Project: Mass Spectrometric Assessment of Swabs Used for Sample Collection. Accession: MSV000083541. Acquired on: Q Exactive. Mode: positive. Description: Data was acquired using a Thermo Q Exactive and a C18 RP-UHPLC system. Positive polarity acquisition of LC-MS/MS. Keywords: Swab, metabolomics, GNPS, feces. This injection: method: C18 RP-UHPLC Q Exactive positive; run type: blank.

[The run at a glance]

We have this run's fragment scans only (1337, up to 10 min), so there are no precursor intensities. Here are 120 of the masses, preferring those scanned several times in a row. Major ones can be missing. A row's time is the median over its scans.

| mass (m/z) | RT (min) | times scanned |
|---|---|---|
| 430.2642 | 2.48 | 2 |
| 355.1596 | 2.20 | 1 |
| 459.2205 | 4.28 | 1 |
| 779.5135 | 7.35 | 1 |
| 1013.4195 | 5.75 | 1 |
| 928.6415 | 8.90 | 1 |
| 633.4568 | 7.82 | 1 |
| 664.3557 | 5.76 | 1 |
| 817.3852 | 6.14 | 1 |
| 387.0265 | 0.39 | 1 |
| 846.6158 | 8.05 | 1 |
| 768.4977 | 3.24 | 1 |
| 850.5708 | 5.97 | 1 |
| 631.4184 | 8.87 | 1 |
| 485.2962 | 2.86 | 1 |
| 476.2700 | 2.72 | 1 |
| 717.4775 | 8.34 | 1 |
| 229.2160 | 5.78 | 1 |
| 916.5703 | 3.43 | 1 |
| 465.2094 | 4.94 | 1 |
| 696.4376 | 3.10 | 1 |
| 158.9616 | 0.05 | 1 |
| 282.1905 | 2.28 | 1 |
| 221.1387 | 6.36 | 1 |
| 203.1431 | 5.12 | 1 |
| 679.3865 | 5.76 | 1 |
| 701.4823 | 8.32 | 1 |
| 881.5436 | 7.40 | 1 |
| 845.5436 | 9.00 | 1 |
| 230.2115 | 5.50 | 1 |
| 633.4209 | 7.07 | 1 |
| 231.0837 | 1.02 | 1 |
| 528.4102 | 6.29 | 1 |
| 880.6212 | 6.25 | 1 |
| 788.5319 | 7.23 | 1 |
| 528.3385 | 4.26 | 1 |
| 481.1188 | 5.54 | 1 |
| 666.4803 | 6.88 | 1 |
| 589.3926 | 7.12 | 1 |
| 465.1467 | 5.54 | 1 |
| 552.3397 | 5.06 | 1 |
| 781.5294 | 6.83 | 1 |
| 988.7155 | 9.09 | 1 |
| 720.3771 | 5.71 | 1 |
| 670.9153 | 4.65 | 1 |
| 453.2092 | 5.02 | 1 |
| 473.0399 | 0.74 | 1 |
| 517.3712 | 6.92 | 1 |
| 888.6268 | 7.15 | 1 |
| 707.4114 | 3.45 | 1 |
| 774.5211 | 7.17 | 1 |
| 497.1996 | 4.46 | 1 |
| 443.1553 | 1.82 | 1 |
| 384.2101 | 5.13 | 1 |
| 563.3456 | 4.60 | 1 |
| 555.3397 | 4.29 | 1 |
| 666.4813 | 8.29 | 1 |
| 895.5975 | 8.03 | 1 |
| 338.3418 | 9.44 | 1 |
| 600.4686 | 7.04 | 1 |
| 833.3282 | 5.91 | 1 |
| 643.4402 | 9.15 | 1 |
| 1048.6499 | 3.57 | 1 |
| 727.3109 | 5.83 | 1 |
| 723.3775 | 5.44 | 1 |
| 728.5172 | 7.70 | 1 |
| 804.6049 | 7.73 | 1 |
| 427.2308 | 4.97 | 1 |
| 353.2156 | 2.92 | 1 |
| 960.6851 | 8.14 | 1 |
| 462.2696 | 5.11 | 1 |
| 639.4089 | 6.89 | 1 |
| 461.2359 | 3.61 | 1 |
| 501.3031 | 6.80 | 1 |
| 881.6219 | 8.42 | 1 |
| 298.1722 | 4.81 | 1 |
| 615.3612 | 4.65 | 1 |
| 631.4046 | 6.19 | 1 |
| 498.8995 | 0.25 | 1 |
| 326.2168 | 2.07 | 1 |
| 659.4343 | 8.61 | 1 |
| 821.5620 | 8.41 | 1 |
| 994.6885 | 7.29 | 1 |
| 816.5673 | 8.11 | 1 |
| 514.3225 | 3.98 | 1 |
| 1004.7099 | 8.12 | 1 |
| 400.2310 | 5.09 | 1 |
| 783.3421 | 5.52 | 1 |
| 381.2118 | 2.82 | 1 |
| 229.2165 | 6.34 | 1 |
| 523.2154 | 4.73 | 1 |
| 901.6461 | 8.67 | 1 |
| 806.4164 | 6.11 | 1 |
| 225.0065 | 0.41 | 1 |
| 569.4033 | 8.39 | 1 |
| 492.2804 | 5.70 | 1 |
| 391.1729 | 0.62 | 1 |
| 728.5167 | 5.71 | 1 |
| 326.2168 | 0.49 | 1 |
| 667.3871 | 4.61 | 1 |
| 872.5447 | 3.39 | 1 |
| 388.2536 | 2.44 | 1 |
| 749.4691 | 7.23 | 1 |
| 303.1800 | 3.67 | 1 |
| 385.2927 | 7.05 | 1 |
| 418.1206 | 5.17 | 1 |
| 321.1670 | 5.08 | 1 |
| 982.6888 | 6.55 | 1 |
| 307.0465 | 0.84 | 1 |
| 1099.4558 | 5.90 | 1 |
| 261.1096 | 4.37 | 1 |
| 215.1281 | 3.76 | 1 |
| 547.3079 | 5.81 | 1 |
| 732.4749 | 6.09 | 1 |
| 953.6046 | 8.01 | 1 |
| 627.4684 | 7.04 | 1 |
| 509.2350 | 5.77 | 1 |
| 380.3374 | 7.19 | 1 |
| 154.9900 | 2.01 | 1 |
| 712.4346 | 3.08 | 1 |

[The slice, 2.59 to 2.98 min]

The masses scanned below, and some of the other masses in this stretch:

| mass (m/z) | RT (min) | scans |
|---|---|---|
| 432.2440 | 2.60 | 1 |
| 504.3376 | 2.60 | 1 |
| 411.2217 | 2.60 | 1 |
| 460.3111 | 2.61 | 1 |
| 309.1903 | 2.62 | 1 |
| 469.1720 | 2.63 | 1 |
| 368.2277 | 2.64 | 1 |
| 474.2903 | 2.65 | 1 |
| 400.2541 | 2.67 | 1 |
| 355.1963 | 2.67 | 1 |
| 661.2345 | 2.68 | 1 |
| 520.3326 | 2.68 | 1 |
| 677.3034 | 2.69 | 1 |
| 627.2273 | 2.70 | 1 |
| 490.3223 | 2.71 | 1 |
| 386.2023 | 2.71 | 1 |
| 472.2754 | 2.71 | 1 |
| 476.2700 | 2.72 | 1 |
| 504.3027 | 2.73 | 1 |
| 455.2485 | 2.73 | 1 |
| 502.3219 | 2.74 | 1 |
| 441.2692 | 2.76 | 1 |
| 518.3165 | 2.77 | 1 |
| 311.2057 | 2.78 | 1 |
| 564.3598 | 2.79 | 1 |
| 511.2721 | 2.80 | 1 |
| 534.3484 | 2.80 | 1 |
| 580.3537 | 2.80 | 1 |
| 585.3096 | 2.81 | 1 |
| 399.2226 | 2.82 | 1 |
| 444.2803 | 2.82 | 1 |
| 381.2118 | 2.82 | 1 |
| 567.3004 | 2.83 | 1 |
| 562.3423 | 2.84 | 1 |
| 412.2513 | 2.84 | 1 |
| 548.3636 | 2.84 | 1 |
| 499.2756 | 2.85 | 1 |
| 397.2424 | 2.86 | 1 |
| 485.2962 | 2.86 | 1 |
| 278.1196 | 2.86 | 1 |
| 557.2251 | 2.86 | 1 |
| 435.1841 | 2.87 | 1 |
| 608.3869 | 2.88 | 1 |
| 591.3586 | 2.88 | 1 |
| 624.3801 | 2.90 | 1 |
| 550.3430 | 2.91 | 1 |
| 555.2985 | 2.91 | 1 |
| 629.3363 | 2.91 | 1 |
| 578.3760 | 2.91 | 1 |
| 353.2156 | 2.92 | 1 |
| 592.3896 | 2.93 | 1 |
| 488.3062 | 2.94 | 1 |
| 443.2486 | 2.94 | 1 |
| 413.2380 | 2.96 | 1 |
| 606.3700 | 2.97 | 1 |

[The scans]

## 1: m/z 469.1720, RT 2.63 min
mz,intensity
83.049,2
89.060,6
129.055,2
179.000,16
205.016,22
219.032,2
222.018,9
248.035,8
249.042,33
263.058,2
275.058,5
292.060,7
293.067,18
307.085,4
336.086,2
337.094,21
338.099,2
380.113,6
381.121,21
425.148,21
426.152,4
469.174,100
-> Small ions: 129.055 C6H9O3+, 89.060 C4H9O2+, 83.049 C5H7O+. Possible markers: 89.060 (polyethylene glycol unit). Ranked ion formulas (unconfirmed): C23H25N4O7+ 0.19.

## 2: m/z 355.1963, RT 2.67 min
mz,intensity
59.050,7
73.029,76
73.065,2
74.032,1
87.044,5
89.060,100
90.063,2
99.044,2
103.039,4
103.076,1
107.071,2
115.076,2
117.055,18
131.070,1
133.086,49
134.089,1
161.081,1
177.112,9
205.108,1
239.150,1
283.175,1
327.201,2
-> Ion C15H31O9+, likely [M+H]+ of C15H30O9; structure open. (p = 0.98). Likely class: Carboxylic acids and derivatives.
Ranked candidates for C15H30O9 [M+H]+:
  O=COCCOCCOCCOCCOCCOCCOCCO (in silico) 0.22
  none of these 0.78
Annotated peaks:
  59.050 = C3H7O+
  73.029 = C3H5O2+
  87.044 = C4H7O2+
  89.060 = C4H9O2+
  117.055 = C5H9O3+

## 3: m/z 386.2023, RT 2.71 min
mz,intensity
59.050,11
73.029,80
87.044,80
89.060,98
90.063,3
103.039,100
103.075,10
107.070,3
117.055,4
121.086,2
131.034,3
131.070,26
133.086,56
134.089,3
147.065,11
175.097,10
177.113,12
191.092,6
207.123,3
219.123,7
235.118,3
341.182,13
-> Ion C15H32NO10+, likely [M+NH4]+ of C15H28O10; structure open. (p = 0.94).
Annotated peaks:
  59.050 = C3H7O+
  73.029 = C3H5O2+
  87.044 = C4H7O2+
  89.060 = C4H9O2+
  103.039 = C4H7O3+
  103.075 = C5H11O2+
  131.070 = C6H11O3+
  147.065 = C6H11O4+
  175.097 = C8H15O4+
  191.092 = C8H15O5+
  219.123 = C10H19O5+
  341.182 = C14H29O9+

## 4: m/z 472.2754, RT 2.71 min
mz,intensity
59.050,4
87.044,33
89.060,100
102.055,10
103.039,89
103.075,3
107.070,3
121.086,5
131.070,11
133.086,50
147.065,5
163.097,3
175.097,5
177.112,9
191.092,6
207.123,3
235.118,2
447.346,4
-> Ion C20H42NO11+, likely [M+NH4]+ of C20H38O11; structure open. (p = 0.94).
Annotated peaks:
  59.050 = C3H7O+
  87.044 = C4H7O2+
  89.060 = C4H9O2+
  103.039 = C4H7O3+
  121.086 = C5H13O3+
  131.070 = C6H11O3+
  147.065 = C6H11O4+
  175.097 = C8H15O4+
  191.092 = C8H15O5+

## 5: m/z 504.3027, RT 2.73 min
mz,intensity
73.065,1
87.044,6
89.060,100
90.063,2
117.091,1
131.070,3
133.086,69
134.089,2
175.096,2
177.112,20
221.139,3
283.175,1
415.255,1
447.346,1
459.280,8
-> Ion C21H46NO12+, likely [M+NH4]+ of C21H42O12; structure open. (p = 0.98). Likely class: Carboxylic acids and derivatives.
Ranked candidates for C21H42O12 [M+NH4]+:
  O=C(O)CCOCCOCCOCCOCCOCCOCCOCCOCCOCCO 0.15
  COC(=O)COCCOCCOCCOCCOCCOCCOCCOCCOCCO 0.07
  none of these 0.78
Annotated peaks:
  87.044 = C4H7O2+
  89.060 = C4H9O2+
  459.280 = C20H43O11+

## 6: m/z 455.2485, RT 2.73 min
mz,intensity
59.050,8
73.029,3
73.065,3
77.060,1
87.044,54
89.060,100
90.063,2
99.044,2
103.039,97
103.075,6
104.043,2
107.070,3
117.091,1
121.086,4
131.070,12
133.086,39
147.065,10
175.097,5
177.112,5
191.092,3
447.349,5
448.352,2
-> Appears at about the same time as scan 4, and the two masses fit one molecule, C20H38O11, as [M+NH4]+ there and [M+H]+ here. That would make the ion C20H39O11+.
Ranked candidates for C20H38O11 [M+H]+:
  O=C1COCCOCCOCCOCCOCCOCCOCCOCCOCCO1 (in silico) 0.13
  COC(=O)CCOCCOCCOCCOCCOCCOCCOCCC(=O)OC 0.09
  none of these 0.78
Annotated peaks:
  59.050 = C3H7O+
  87.044 = C4H7O2+
  89.060 = C4H9O2+
  103.039 = C4H7O3+
  103.075 = C5H11O2+
  131.070 = C6H11O3+
  147.065 = C6H11O4+
  175.097 = C8H15O4+

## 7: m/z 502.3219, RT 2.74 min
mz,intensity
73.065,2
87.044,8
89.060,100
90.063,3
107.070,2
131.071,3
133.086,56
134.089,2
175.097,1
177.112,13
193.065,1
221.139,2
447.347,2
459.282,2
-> Composition C22H48NO11+; not identified further. (p = 1.00).
Ranked candidates:
  NCCOCCOCCOCCOCCOCCOCCOCCOCCOCCOCCO as [M+H]+ 0.14
  C=COCCOCCOCCOCCOCCOCCOCCOCCOCCOCCO as [M+NH4]+ 0.14
  1,4,7,10,13,16,19,22,25,28,31-undecaoxacyclotritriacontane, C1COCCOCCOCCOCCOCCOCCOCCOCCOCCOCCO1 as [M+NH4]+ 0.06
  CC(C)(C)OC(=O)COCCOCCOCCOCCOCCOCCOCCOCCO as [M+NH4]+ 0.03
  none of these 0.63
Annotated peaks:
  87.044 = C4H7O2+
  89.060 = C4H9O2+

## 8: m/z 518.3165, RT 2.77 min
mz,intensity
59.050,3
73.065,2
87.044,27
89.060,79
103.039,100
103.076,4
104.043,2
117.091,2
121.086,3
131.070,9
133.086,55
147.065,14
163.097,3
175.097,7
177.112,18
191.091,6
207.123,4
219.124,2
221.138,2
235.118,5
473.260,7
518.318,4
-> Ion C22H48NO12+, likely [M+NH4]+ of C22H44O12; structure open. (p = 0.94). Likely class: Carboxylic acids and derivatives.
Ranked candidates for C22H44O12 [M+NH4]+:
  CCOC(=O)COCCOCCOCCOCCOCCOCCOCCOCCOCCO (in silico) 0.20
  COC(=O)CCOCCOCCOCCOCCOCCOCCOCCOCCOCCO 0.03
  none of these 0.77
Annotated peaks:
  87.044 = C4H7O2+
  89.060 = C4H9O2+
  103.039 = C4H7O3+
  131.070 = C6H11O3+
  147.065 = C6H11O4+
  175.097 = C8H15O4+
  191.091 = C8H15O5+
  207.123 = C9H19O5+
  235.118 = C10H19O6+
  473.260 = C20H41O12+
  518.318 = precursor

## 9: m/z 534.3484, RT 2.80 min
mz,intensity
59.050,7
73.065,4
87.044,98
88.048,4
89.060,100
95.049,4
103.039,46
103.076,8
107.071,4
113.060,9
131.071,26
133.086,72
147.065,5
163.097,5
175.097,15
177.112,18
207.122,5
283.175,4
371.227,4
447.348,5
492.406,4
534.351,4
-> Ion C23H52NO12+, likely [M+NH4]+ of C23H48O12; structure open. (p = 0.93). Likely class: Organooxygen compounds.
Ranked candidates for C23H48O12 [M+NH4]+:
  COCCOCCOCCOCCOCCOCCOCCOCCOCCOCCOCCO 0.43
  CC(O)COCCOCCOCCOCCOCCOCCOCCOCCOCCOCCO 0.04
  none of these 0.53
Annotated peaks:
  59.050 = C3H7O+
  87.044 = C4H7O2+
  89.060 = C4H9O2+
  103.039 = C4H7O3+
  103.076 = C5H11O2+
  107.071 = C4H11O3+
  113.060 = C6H9O2+
  131.071 = C6H11O3+
  147.065 = C6H11O4+
  163.097 = C7H15O4+
  175.097 = C8H15O4+
  207.122 = C9H19O5+
  534.351 = precursor

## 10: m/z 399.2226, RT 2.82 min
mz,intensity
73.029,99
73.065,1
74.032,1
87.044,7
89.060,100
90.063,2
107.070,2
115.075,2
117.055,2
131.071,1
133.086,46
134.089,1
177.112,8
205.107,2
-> Ion C17H35O10+, likely [M+H]+ of C17H34O10; structure open. (p = 0.93).
Ranked candidates for C17H34O10 [M+H]+:
  O=COCCOCCOCCOCCOCCOCCOCCOCCO (in silico) 0.17
  O=C(O)CCOCCOCCOCCOCCOCCOCCOCCO 0.15
  none of these 0.68
Annotated peaks:
  73.029 = C3H5O2+
  87.044 = C4H7O2+
  89.060 = C4H9O2+

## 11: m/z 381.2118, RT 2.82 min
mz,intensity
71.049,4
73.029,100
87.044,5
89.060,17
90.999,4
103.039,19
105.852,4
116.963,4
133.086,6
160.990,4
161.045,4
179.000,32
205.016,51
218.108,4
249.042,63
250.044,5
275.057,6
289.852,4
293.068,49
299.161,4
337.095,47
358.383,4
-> Composition C17H33O9+; not identified further. Another ion of the same compound would help confirm this.

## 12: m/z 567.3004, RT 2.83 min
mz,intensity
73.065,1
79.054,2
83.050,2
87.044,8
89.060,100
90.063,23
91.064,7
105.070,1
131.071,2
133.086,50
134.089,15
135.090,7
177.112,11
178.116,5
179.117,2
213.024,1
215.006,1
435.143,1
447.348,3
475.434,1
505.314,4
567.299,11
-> Ion C24H48NaO13+, likely [M+Na]+ of C24H48O13; structure open. (p = 0.90). Likely class: Carboxylic acids and derivatives. Another ion of the same compound would help confirm this.
Annotated peaks:
  87.044 = C4H7O2+
  89.060 = C4H9O2+
  567.299 = precursor

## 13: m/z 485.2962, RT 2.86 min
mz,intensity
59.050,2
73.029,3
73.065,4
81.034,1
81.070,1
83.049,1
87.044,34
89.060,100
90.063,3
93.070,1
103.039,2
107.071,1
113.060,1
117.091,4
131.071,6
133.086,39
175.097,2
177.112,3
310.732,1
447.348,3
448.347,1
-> Composition C22H45O11+; not identified further. (p = 0.97).
Annotated peaks:
  73.065 = C4H9O+
  87.044 = C4H7O2+
  89.060 = C4H9O2+
  117.091 = C6H13O2+
  131.071 = C6H11O3+

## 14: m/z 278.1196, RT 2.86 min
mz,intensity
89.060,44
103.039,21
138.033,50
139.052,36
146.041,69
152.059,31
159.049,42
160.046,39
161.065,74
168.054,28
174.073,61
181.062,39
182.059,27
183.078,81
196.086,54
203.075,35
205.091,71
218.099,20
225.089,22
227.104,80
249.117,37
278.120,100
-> Mass differences fit C2H4O2 to 218.099. Small ions: 89.060 C4H9O2+. Possible markers: 89.060 (polyethylene glycol unit).

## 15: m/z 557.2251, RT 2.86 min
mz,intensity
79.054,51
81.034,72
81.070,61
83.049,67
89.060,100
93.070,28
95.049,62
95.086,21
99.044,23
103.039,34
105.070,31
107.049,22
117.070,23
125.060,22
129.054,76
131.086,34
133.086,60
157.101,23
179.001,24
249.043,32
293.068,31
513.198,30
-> Small ions: 157.101 C12H13+, 131.086 C10H11+, 125.060 C7H9O2+, 117.070 C9H9+, 107.049 C7H7O+, 105.070 C8H9+, 103.039 C4H7O3+, 95.086 C7H11+, 95.049 C6H7O+, 93.070 C7H9+, 89.060 C4H9O2+, 83.049 C5H7O+, 81.070 C6H9+, 81.034 C5H5O+, 79.054 C6H7+. Possible markers: 89.060 (polyethylene glycol unit).

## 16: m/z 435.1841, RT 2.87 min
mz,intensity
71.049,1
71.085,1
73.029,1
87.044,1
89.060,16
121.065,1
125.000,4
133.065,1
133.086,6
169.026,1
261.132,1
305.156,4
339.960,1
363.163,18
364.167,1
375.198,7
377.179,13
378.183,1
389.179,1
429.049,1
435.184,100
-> Ion formula probably C17H32NaO11+. Another ion of the same compound would help confirm this. (p = 0.63).
Annotated peaks:
  71.049 = C4H7O+
  73.029 = C3H5O2+
  87.044 = C4H7O2+
  89.060 = C4H9O2+
  261.132 = C10H22NaO6+
  363.163 = C14H28NaO9+
  377.179 = C15H30NaO9+
  389.179 = C16H30NaO9+
  435.184 = precursor

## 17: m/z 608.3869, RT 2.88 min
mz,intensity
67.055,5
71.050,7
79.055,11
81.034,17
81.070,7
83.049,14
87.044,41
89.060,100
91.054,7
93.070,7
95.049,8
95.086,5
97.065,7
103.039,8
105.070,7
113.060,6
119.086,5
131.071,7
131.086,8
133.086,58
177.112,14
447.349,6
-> Likely HO-PEG13-OH, OCCOCCOCCOCCOCCOCCOCCOCCOCCOCCOCCOCCOCCO (C26H54O14, [M+NH4]+). (p = 0.85).
Ranked candidates for C26H54O14 [M+NH4]+:
  HO-PEG13-OH, OCCOCCOCCOCCOCCOCCOCCOCCOCCOCCOCCOCCOCCO 0.85
  none of these 0.15
Annotated peaks:
  67.055 = C5H7+
  71.050 = C4H7O+
  79.055 = C6H7+
  81.034 = C5H5O+
  81.070 = C6H9+
  83.049 = C5H7O+
  87.044 = C4H7O2+
  89.060 = C4H9O2+ (*CCOCCO)
  91.054 = C7H7+
  93.070 = C7H9+
  95.049 = C6H7O+
  95.086 = C7H11+
  97.065 = C6H9O+
  103.039 = C4H7O3+
  105.070 = C8H9+
  113.060 = C6H9O2+
  119.086 = C9H11+
  131.071 = C6H11O3+
  131.086 = C10H11+

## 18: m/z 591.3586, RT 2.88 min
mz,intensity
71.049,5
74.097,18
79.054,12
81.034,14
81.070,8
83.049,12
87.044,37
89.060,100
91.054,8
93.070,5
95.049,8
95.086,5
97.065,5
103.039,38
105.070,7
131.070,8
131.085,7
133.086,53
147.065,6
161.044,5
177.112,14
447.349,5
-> Elutes with scan 17, and together they fit one molecule, C26H54O14, as [M+NH4]+ there and [M+H]+ here. [M+H]+ of C26H54O14; a weak lead is HO-PEG13-OH, OCCOCCOCCOCCOCCOCCOCCOCCOCCOCCOCCOCCOCCO or something close to it. (p = 0.50).
Ranked candidates for C26H54O14 [M+H]+:
  HO-PEG13-OH, OCCOCCOCCOCCOCCOCCOCCOCCOCCOCCOCCOCCOCCO 0.18
  none of these 0.82
Annotated peaks:
  71.049 = C4H7O+
  79.054 = C6H7+
  81.034 = C5H5O+
  81.070 = C6H9+
  83.049 = C5H7O+
  87.044 = C4H7O2+
  89.060 = C4H9O2+
  91.054 = C7H7+
  93.070 = C7H9+
  95.049 = C6H7O+
  95.086 = C7H11+
  97.065 = C6H9O+
  103.039 = C4H7O3+
  105.070 = C8H9+
  131.070 = C6H11O3+
  131.085 = C10H11+
  147.065 = C6H11O4+
  161.044 = C6H9O5+

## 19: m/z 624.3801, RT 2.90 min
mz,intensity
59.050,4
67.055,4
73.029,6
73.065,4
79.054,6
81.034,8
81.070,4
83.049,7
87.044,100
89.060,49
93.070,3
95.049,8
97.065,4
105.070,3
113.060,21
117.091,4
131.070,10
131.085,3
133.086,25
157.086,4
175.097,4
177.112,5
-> Ion formula probably C26H58NO15+. Another ion of the same compound would help confirm this. (p = 0.73).
Annotated peaks:
  73.029 = C3H5O2+
  73.065 = C4H9O+
  79.054 = C6H7+
  81.034 = C5H5O+
  83.049 = C5H7O+
  87.044 = C4H7O2+
  89.060 = C4H9O2+
  95.049 = C6H7O+
  113.060 = C6H9O2+
  131.070 = C6H11O3+
  157.086 = C8H13O3+

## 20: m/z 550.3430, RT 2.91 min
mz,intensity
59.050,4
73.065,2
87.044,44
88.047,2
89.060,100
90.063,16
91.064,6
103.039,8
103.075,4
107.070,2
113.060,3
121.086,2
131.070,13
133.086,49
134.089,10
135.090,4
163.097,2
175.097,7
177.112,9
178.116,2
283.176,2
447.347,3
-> Ion C23H52NO13+, likely [M+NH4]+ of C23H48O13; structure open. (p = 0.87).
Annotated peaks:
  59.050 = C3H7O+
  87.044 = C4H7O2+
  89.060 = C4H9O2+
  103.039 = C4H7O3+
  103.075 = C5H11O2+
  131.070 = C6H11O3+
  175.097 = C8H15O4+

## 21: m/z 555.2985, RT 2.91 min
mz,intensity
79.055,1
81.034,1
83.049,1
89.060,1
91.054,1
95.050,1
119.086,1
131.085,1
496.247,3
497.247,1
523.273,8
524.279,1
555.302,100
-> Elutes with scan 20, and together they fit one molecule, C23H48O13, as [M+NH4]+ there and [M+Na]+ here. That would make the ion C23H48NaO13+.
Annotated peaks:
  79.055 = C6H7+
  81.034 = C5H5O+
  83.049 = C5H7O+
  89.060 = C4H9O2+
  91.054 = C7H7+
  95.050 = C6H7O+
  119.086 = C9H11+
  131.085 = C10H11+
  523.273 = C22H44NaO12+
  555.302 = precursor

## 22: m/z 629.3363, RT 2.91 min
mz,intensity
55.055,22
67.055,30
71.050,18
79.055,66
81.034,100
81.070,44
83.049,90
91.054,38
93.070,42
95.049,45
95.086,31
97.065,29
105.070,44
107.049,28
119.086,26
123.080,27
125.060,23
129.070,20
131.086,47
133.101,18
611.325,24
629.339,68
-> Mass differences fit H2O to 611.325. Ranked ion formulas (unconfirmed): C28H53O15+ 0.76. The first would be C28H52O15 as [M+H]+. Under C28H53O15+: fragments: 131.086 C10H11+, 129.070 C10H9+, 125.060 C7H9O2+, 123.080 C8H11O+, 119.086 C9H11+, 107.049 C7H7O+, 105.070 C8H9+, 97.065 C6H9O+, 95.086 C7H11+, 95.049 C6H7O+, 93.070 C7H9+, 91.054 C7H7+, 83.049 C5H7O+, 81.070 C6H9+, 81.034 C5H5O+, 79.055 C6H7+, 71.050 C4H7O+, 67.055 C5H7+, 55.055 C4H7+.

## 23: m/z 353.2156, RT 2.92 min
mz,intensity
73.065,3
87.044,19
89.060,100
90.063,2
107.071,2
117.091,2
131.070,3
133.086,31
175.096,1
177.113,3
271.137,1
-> Composition C16H33O8+; not identified further. (p = 1.00).
Ranked candidates:
  Octaethylene glycol, OCCOCCOCCOCCOCCOCCOCCOCCO as [M+H-H2O]+ 0.40
  1,4,7,10,13,16,19,22-octaoxacyclotetracosane, C1COCCOCCOCCOCCOCCOCCOCCO1 as [M+H]+ 0.39
  none of these 0.21
Annotated peaks:
  87.044 = C4H7O2+
  89.060 = C4H9O2+

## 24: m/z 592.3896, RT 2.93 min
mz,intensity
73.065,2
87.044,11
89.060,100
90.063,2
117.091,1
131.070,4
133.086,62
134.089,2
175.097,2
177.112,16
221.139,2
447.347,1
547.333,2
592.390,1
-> Ion C26H58NO13+, likely [M+NH4]+ of C26H54O13; structure open. (p = 0.77). Likely class: Organooxygen compounds.
Ranked candidates for C26H54O13 [M+NH4]+:
  CCOCCOCCOCCOCCOCCOCCOCCOCCOCCOCCOCCOCCO 0.43
  OCCOCCOCCOCCOCCOCCCCOCCOCCOCCOCCOCCOCCO 0.05
  none of these 0.52
Annotated peaks:
  87.044 = C4H7O2+
  89.060 = C4H9O2+
  131.070 = C6H11O3+
  592.390 = precursor

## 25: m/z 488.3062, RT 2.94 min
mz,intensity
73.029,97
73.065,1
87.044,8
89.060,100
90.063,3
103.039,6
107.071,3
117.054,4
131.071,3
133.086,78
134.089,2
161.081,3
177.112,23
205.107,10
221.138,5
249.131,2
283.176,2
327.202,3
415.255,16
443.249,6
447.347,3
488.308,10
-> Ion C21H46NO11+, likely [M+NH4]+ of C21H42O11; structure open. (p = 0.71).
Ranked candidates:
  CCOC(=O)CCOCCOCCOCCOCCOCCOCCOCCOCCO as [M+NH4]+ 0.27
  OCCOCCOCCOCCOCCOCCOCCOCCOCCOCC1CO1 as [M+NH4]+ 0.07
  NCOCCOCCOCCOCCOCCOCCOCCOCCOCCOCCO as [M+H]+ 0.03
  O=CCCOCCOCCOCCOCCOCCOCCOCCOCCOCCO as [M+NH4]+ (in silico) 0.03
  none of these 0.60
Annotated peaks:
  73.029 = C3H5O2+
  87.044 = C4H7O2+
  89.060 = C4H9O2+
  103.039 = C4H7O3+
  117.054 = C5H9O3+
  205.107 = C9H17O5+
  221.138 = C10H21O5+
  415.255 = C18H39O10+
  443.249 = C19H39O11+
  488.308 = precursor

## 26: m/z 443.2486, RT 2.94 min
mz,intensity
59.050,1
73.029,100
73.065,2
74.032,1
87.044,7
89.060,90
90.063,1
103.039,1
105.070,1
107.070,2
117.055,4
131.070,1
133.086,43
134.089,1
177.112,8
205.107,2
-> Ion C19H39O11+, likely [M+H]+ of C19H38O11; structure open. (p = 0.76).
Ranked candidates for C19H38O11 [M+H]+:
  O=COCCOCCOCCOCCOCCOCCOCCOCCOCCO (in silico) 0.17
  O=C(O)CCOCCOCCOCCOCCOCCOCCOCCOCCO 0.05
  none of these 0.78
Annotated peaks:
  73.029 = C3H5O2+
  87.044 = C4H7O2+
  89.060 = C4H9O2+

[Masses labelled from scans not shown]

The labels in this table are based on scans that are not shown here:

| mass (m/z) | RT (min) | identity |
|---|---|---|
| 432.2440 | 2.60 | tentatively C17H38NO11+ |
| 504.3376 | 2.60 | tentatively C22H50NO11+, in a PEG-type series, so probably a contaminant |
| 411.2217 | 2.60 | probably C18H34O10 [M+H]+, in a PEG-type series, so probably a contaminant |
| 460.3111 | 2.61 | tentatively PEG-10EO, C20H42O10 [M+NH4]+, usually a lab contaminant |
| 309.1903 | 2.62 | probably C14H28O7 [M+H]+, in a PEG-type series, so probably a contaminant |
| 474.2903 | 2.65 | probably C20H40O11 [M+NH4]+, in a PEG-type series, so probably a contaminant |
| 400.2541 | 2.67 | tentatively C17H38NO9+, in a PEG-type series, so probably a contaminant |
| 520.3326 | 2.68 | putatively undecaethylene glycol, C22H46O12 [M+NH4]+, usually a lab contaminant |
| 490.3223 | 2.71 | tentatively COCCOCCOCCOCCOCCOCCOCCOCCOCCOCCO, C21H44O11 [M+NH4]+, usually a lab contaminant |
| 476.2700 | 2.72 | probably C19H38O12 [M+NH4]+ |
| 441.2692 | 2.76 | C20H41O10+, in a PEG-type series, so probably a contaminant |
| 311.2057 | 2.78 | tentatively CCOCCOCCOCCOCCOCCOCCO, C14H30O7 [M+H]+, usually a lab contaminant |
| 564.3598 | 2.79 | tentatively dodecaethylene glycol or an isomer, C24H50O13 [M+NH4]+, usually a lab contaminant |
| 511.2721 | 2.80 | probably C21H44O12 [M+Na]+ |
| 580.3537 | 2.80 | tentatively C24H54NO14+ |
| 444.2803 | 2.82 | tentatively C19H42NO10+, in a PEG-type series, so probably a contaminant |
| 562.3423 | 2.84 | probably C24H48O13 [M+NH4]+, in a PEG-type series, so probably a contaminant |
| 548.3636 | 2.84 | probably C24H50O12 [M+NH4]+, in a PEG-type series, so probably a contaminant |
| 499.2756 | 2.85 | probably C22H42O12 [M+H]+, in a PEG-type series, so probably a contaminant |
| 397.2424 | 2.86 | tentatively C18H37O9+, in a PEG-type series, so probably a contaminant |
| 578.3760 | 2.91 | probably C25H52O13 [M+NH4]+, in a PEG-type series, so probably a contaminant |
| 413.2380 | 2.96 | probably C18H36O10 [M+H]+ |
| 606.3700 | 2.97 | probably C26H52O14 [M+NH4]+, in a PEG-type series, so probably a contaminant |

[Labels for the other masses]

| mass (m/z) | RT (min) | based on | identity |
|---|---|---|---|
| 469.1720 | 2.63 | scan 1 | unassigned |
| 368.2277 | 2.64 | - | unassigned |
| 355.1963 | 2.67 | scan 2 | probably C15H30O9 [M+H]+, in a PEG-type series, so probably a contaminant |
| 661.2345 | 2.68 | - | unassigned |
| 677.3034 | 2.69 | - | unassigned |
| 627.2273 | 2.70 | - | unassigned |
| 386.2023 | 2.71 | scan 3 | probably C15H28O10 [M+NH4]+ |
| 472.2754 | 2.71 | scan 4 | probably C20H38O11 [M+NH4]+ |
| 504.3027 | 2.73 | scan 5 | probably C21H42O12 [M+NH4]+ |
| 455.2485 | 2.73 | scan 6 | C20H39O11+, in a PEG-type series, so probably a contaminant |
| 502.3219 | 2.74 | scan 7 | C22H48NO11+ |
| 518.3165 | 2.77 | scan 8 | probably C22H44O12 [M+NH4]+, in a PEG-type series, so probably a contaminant |
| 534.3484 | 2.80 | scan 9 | probably C23H48O12 [M+NH4]+, in a PEG-type series, so probably a contaminant |
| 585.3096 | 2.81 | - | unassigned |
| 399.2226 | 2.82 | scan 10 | probably C17H34O10 [M+H]+, in a PEG-type series, so probably a contaminant |
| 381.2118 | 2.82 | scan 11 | probably C17H33O9+ |
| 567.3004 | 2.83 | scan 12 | probably C24H48O13 [M+Na]+ |
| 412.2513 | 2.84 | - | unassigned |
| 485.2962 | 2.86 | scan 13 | C22H45O11+, in a PEG-type series, so probably a contaminant |
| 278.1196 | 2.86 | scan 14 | unassigned |
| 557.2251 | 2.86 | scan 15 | unassigned |
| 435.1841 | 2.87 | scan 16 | tentatively C17H32NaO11+ |
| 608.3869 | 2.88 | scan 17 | likely HO-PEG13-OH, C26H54O14 [M+NH4]+, usually a lab contaminant |
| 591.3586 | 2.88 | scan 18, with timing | probably [M+H]+ of the molecule that gives 608.3869 (likely HO-PEG13-OH), usually a lab contaminant |
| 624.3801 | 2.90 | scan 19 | tentatively C26H58NO15+ |
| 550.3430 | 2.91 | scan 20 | probably C23H48O13 [M+NH4]+ |
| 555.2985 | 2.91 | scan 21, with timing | probably [M+Na]+ of the molecule that gives 550.3430 (C23H48O13) |
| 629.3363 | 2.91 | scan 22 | unassigned |
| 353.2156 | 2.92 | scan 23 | C16H33O8+, in a PEG-type series, so probably a contaminant |
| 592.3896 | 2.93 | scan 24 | probably C26H54O13 [M+NH4]+, in a PEG-type series, so probably a contaminant |
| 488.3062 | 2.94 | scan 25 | probably C21H42O11 [M+NH4]+, in a PEG-type series, so probably a contaminant |
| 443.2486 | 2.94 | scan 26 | probably C19H38O11 [M+H]+, in a PEG-type series, so probably a contaminant |

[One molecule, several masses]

- At 2.88 min, 2 masses probably come from one molecule, likely HO-PEG13-OH (C26H54O14), usually a lab contaminant: 608.3869 [M+NH4]+ and 591.3586 [M+H]+.
- At 2.91 min, 2 masses probably come from one molecule, C23H48O13: 550.3430 [M+NH4]+ and 555.2985 [M+Na]+.